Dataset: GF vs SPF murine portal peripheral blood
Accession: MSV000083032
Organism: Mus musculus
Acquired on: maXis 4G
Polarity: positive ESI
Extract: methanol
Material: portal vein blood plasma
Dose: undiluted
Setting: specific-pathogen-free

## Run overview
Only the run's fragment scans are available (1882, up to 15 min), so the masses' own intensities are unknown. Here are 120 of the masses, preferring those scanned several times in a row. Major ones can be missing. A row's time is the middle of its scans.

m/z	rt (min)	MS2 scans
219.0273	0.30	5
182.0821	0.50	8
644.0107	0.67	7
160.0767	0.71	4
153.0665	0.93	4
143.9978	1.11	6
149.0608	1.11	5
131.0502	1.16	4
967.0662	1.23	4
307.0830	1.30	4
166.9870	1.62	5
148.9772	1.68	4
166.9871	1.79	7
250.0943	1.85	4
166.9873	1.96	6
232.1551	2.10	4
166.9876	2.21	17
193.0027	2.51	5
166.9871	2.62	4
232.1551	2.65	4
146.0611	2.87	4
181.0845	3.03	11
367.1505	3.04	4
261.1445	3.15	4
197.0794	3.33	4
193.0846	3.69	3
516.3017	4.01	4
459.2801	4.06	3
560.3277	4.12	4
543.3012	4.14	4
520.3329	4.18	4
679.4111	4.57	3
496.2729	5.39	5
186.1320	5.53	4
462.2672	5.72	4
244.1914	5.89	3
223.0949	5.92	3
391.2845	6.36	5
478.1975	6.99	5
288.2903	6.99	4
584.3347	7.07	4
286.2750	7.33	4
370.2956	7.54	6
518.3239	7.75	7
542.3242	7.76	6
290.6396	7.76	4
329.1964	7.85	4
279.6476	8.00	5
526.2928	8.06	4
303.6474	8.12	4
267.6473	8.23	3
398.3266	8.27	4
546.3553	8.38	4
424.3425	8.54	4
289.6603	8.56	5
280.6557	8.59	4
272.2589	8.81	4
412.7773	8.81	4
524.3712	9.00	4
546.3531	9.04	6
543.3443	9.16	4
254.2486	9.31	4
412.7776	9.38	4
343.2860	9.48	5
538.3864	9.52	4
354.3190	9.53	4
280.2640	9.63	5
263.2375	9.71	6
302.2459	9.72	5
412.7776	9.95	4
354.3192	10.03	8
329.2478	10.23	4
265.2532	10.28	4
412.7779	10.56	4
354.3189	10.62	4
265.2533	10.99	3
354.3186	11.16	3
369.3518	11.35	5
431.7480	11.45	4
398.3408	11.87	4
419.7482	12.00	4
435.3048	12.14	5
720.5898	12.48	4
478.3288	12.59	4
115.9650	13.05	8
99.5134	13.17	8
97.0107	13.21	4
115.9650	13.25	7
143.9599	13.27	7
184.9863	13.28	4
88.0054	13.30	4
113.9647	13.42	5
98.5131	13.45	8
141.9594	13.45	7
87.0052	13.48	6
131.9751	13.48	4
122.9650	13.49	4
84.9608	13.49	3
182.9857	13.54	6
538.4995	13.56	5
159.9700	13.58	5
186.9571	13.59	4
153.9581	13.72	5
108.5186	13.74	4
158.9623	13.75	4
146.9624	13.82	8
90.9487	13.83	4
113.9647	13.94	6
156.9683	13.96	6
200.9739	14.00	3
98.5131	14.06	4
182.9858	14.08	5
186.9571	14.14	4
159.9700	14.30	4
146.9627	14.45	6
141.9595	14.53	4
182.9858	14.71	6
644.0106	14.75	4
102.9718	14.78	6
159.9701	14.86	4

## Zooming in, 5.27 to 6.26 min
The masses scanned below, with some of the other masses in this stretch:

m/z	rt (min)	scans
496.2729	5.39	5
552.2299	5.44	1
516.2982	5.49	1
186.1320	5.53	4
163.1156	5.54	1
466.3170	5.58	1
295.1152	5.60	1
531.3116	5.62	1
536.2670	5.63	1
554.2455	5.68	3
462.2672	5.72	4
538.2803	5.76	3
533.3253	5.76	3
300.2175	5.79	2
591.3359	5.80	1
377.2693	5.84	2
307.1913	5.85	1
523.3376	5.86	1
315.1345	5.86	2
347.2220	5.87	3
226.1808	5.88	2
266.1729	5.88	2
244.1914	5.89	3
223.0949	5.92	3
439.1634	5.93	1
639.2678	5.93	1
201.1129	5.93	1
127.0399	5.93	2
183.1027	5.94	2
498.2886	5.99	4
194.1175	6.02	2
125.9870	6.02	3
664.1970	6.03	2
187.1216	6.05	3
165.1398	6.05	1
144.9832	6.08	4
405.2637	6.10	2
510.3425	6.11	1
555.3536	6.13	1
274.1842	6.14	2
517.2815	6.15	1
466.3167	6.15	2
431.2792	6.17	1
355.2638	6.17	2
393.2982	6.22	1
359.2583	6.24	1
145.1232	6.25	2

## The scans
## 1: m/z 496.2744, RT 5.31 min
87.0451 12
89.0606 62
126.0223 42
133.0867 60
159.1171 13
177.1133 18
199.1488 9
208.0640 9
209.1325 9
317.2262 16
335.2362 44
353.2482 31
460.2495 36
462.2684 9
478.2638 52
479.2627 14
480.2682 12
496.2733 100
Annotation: The ion is C26H42NO6S+. (p = 0.95). Likely class: Steroids and steroid derivatives.
Assigned peaks: m/z 87.0451 C4H7O2+; m/z 126.0223 C2H8NO3S+; m/z 159.1171 C12H15+; m/z 199.1488 C15H19+; m/z 478.2638 C26H40NO5S+ loss of H2O; m/z 496.2733 C26H42NO6S+ (precursor)

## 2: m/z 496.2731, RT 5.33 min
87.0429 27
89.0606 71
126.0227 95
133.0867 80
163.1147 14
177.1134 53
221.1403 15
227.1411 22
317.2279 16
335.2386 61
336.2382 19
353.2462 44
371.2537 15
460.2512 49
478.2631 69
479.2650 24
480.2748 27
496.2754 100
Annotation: The ion is C26H42NO6S+. (p = 0.95). Likely class: Steroids and steroid derivatives.
Assigned peaks: m/z 126.0227 C2H8NO3S+; m/z 317.2279 C24H29+; m/z 335.2386 C24H31O+; m/z 336.2382 C20H34NOS+; m/z 496.2754 C26H42NO6S+ (precursor)

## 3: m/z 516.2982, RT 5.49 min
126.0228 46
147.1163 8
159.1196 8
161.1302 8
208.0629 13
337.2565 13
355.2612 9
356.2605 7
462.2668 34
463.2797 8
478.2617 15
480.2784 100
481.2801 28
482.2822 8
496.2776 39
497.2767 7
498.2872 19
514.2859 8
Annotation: The ion is C26H46NO7S+.

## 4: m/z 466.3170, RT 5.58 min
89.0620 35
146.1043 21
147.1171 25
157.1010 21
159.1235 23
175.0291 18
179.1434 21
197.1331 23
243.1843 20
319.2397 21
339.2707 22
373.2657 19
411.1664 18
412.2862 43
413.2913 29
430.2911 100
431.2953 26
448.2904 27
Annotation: Best ion formula, uncertain: C26H44NO6+.

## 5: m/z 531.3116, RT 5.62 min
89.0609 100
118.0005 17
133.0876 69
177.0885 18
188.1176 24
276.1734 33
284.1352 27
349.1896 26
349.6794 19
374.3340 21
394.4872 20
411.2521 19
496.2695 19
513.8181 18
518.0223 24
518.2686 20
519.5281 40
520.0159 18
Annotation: Best ion formula, uncertain: C26H47N2O7S+. This scan alone may not settle the call.

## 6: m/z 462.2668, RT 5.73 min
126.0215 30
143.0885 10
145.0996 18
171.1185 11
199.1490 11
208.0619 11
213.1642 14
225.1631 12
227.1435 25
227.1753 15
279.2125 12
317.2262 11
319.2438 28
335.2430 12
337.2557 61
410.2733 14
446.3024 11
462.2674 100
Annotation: Best ion formula, uncertain: C26H40NO4S+.

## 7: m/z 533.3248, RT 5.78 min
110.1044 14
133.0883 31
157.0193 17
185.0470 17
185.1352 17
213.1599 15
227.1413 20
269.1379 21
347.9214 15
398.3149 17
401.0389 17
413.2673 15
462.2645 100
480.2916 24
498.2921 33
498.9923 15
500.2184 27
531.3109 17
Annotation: Best ion formula, uncertain: C26H49N2O7S+.

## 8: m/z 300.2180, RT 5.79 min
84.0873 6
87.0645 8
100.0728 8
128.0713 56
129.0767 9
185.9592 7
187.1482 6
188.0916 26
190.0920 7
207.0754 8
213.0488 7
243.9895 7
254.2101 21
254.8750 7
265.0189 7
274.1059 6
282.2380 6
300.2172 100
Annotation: Best ion formula, uncertain: C16H30NO4+. This scan alone may not settle the call.

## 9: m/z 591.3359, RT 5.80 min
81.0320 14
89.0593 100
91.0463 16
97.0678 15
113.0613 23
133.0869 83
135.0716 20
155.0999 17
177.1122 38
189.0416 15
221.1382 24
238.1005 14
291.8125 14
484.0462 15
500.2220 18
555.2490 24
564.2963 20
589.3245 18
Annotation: Low-mass fragments fit 133.0869 C6H13O3+. No formula scored well. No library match.

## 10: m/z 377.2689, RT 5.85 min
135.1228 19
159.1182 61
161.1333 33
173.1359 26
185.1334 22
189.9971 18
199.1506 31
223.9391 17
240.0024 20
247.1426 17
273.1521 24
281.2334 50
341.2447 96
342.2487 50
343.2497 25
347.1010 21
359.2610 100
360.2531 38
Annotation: The ion is C23H37O4+. Much of the strong signal is not assigned to this ion.

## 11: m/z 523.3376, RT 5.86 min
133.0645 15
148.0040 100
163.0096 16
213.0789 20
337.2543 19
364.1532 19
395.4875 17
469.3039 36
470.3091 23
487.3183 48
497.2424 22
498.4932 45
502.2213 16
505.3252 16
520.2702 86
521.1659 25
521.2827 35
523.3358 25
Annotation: Likely formula C28H46N2O7 ([M+H]+, ion C28H47N2O7+).

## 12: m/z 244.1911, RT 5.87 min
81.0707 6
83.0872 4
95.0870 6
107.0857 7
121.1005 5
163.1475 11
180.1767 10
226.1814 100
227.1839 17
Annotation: The ion is C13H26NO3+. This scan alone may not settle the call. (p = 0.94).
Assigned peaks: m/z 81.0707 C6H9+; m/z 95.0870 C7H11+; m/z 107.0857 C8H11+; m/z 180.1767 C12H22N+ loss of CH2O2 + H2O; m/z 226.1814 C13H24NO2+ loss of H2O

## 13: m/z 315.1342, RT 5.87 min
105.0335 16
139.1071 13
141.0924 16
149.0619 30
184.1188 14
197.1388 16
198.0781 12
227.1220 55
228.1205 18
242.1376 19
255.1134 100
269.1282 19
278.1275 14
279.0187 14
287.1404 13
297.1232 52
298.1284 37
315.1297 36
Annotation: Likely formula C17H18N2O4 ([M+H]+, ion C17H19N2O4+).

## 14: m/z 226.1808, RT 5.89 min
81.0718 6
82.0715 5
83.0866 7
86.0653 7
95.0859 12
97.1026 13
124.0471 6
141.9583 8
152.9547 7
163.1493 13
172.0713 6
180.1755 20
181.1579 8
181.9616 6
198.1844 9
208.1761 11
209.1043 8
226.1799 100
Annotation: Losses from the precursor: CH2O2 to 180.1755. Low-mass fragments fit 163.1493 C12H19+, 95.0859 C7H11+, 83.0866 C6H11+. No formula scored well. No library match.

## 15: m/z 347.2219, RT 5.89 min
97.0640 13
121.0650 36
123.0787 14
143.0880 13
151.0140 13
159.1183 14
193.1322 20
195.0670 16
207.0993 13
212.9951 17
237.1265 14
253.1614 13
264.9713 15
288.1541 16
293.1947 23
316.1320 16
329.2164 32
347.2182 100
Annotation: Low-mass fragments fit 159.1183 C12H15+. No formula scored well. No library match.

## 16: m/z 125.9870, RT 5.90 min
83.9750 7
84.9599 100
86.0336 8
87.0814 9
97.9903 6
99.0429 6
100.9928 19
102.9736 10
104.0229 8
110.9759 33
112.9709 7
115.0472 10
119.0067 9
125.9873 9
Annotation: Likely inorganic or metal-containing ion. (p = 0.80)

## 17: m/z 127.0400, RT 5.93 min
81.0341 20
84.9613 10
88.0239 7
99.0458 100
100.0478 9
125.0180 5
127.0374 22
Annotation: Losses from the precursor: CO to 99.0458, CH2O2 to 81.0341. Low-mass fragments fit 81.0341 C5H5O+. No formula scored well. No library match.

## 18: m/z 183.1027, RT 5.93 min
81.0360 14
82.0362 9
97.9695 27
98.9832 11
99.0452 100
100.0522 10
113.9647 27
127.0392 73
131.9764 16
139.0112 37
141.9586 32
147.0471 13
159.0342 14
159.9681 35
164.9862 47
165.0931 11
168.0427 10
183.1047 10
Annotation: Losses from the precursor: H2O to 165.0931. Low-mass fragments fit 99.0452 C5H7O2+. No formula scored well. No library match.

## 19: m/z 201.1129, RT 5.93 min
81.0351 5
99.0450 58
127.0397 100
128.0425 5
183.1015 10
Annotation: Best ion formula, uncertain: C10H17O4+. This ion alone may not settle the call. (p = 0.90).
Assigned peaks: m/z 99.0450 C5H7O2+; m/z 127.0397 C6H7O3+ loss of C4H10O

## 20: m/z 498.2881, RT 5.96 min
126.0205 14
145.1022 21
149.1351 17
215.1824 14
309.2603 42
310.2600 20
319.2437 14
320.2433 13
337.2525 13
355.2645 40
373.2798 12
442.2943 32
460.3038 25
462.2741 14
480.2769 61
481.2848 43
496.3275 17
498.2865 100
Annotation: Low-mass fragments fit 145.1022 C11H13+. No formula scored well. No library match.

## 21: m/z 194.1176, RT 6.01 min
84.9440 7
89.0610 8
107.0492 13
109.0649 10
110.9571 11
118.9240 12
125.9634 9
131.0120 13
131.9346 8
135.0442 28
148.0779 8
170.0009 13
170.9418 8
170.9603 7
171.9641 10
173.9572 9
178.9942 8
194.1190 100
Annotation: The ion is C11H16NO2+.

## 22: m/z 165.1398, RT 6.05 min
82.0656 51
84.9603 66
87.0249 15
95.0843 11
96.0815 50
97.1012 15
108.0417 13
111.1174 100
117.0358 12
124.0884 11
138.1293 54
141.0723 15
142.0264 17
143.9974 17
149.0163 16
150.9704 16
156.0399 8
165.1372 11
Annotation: Losses from the precursor: HCN to 138.1293. Low-mass fragments fit 111.1174 C8H15+, 97.1012 C7H13+, 96.0815 C6H10N+, 82.0656 C5H8N+. No formula scored well. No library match.

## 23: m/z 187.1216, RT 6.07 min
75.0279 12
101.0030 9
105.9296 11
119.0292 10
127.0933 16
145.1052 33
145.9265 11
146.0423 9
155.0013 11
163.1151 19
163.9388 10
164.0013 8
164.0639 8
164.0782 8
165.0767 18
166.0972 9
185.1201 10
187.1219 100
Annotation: No formula scored well. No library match.

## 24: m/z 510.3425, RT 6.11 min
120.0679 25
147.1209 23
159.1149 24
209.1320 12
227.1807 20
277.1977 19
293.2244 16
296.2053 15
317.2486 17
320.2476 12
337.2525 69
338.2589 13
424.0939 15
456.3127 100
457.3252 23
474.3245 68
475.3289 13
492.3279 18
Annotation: Likely formula C28H47NO7 ([M+H]+, ion C28H48NO7+).

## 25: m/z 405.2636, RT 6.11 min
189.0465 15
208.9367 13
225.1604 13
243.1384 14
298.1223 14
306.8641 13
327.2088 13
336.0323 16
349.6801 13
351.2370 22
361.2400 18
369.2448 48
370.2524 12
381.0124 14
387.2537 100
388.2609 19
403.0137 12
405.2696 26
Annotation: Likely formula C24H36O5 ([M+H]+, ion C24H37O5+).

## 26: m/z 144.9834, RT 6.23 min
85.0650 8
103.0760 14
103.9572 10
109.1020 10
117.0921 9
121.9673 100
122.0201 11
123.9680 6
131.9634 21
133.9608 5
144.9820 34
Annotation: Probably not a sample metabolite as such: iron adduct ion, FeC3H7NO2+. (p = 0.95)

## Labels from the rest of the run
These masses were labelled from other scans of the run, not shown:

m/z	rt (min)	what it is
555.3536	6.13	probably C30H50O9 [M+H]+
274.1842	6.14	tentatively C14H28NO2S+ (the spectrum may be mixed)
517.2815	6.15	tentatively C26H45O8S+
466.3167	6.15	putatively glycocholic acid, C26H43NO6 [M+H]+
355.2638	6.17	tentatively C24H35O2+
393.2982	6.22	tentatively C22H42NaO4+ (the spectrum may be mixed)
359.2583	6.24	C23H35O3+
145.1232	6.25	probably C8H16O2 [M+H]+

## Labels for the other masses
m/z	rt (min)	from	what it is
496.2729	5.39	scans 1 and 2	C26H42NO6S+
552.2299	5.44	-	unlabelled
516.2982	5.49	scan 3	probably C26H46NO7S+
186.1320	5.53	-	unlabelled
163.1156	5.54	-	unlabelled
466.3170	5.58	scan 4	tentatively C26H44NO6+
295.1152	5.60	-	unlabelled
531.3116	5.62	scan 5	tentatively C26H47N2O7S+
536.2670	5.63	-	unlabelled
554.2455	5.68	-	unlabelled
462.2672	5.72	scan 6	tentatively C26H40NO4S+
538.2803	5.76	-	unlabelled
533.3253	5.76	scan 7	tentatively C26H49N2O7S+
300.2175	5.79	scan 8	tentatively C16H30NO4+
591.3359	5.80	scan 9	unlabelled
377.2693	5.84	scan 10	probably C23H37O4+ (the spectrum may be mixed)
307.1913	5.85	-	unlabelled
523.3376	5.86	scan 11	probably C28H46N2O7 [M+H]+
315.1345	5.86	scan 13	probably C17H18N2O4 [M+H]+
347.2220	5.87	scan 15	unlabelled
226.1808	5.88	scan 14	unlabelled
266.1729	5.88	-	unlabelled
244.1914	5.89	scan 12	probably C13H26NO3+
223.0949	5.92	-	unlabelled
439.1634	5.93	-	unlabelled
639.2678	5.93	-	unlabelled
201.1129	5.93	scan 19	tentatively C10H17O4+
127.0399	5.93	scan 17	unlabelled
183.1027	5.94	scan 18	unlabelled
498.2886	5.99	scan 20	unlabelled
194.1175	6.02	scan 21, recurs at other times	probably C11H16NO2+ (perhaps background, or a peak's tail)
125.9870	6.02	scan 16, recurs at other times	probably an inorganic or metal-containing ion (perhaps background, or a peak's tail)
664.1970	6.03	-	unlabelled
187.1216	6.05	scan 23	unlabelled
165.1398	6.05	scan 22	unlabelled
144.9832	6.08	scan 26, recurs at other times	probably an iron adduct ion (perhaps background, or a peak's tail)
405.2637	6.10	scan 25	probably C24H36O5 [M+H]+
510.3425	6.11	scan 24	probably C28H47NO7 [M+H]+
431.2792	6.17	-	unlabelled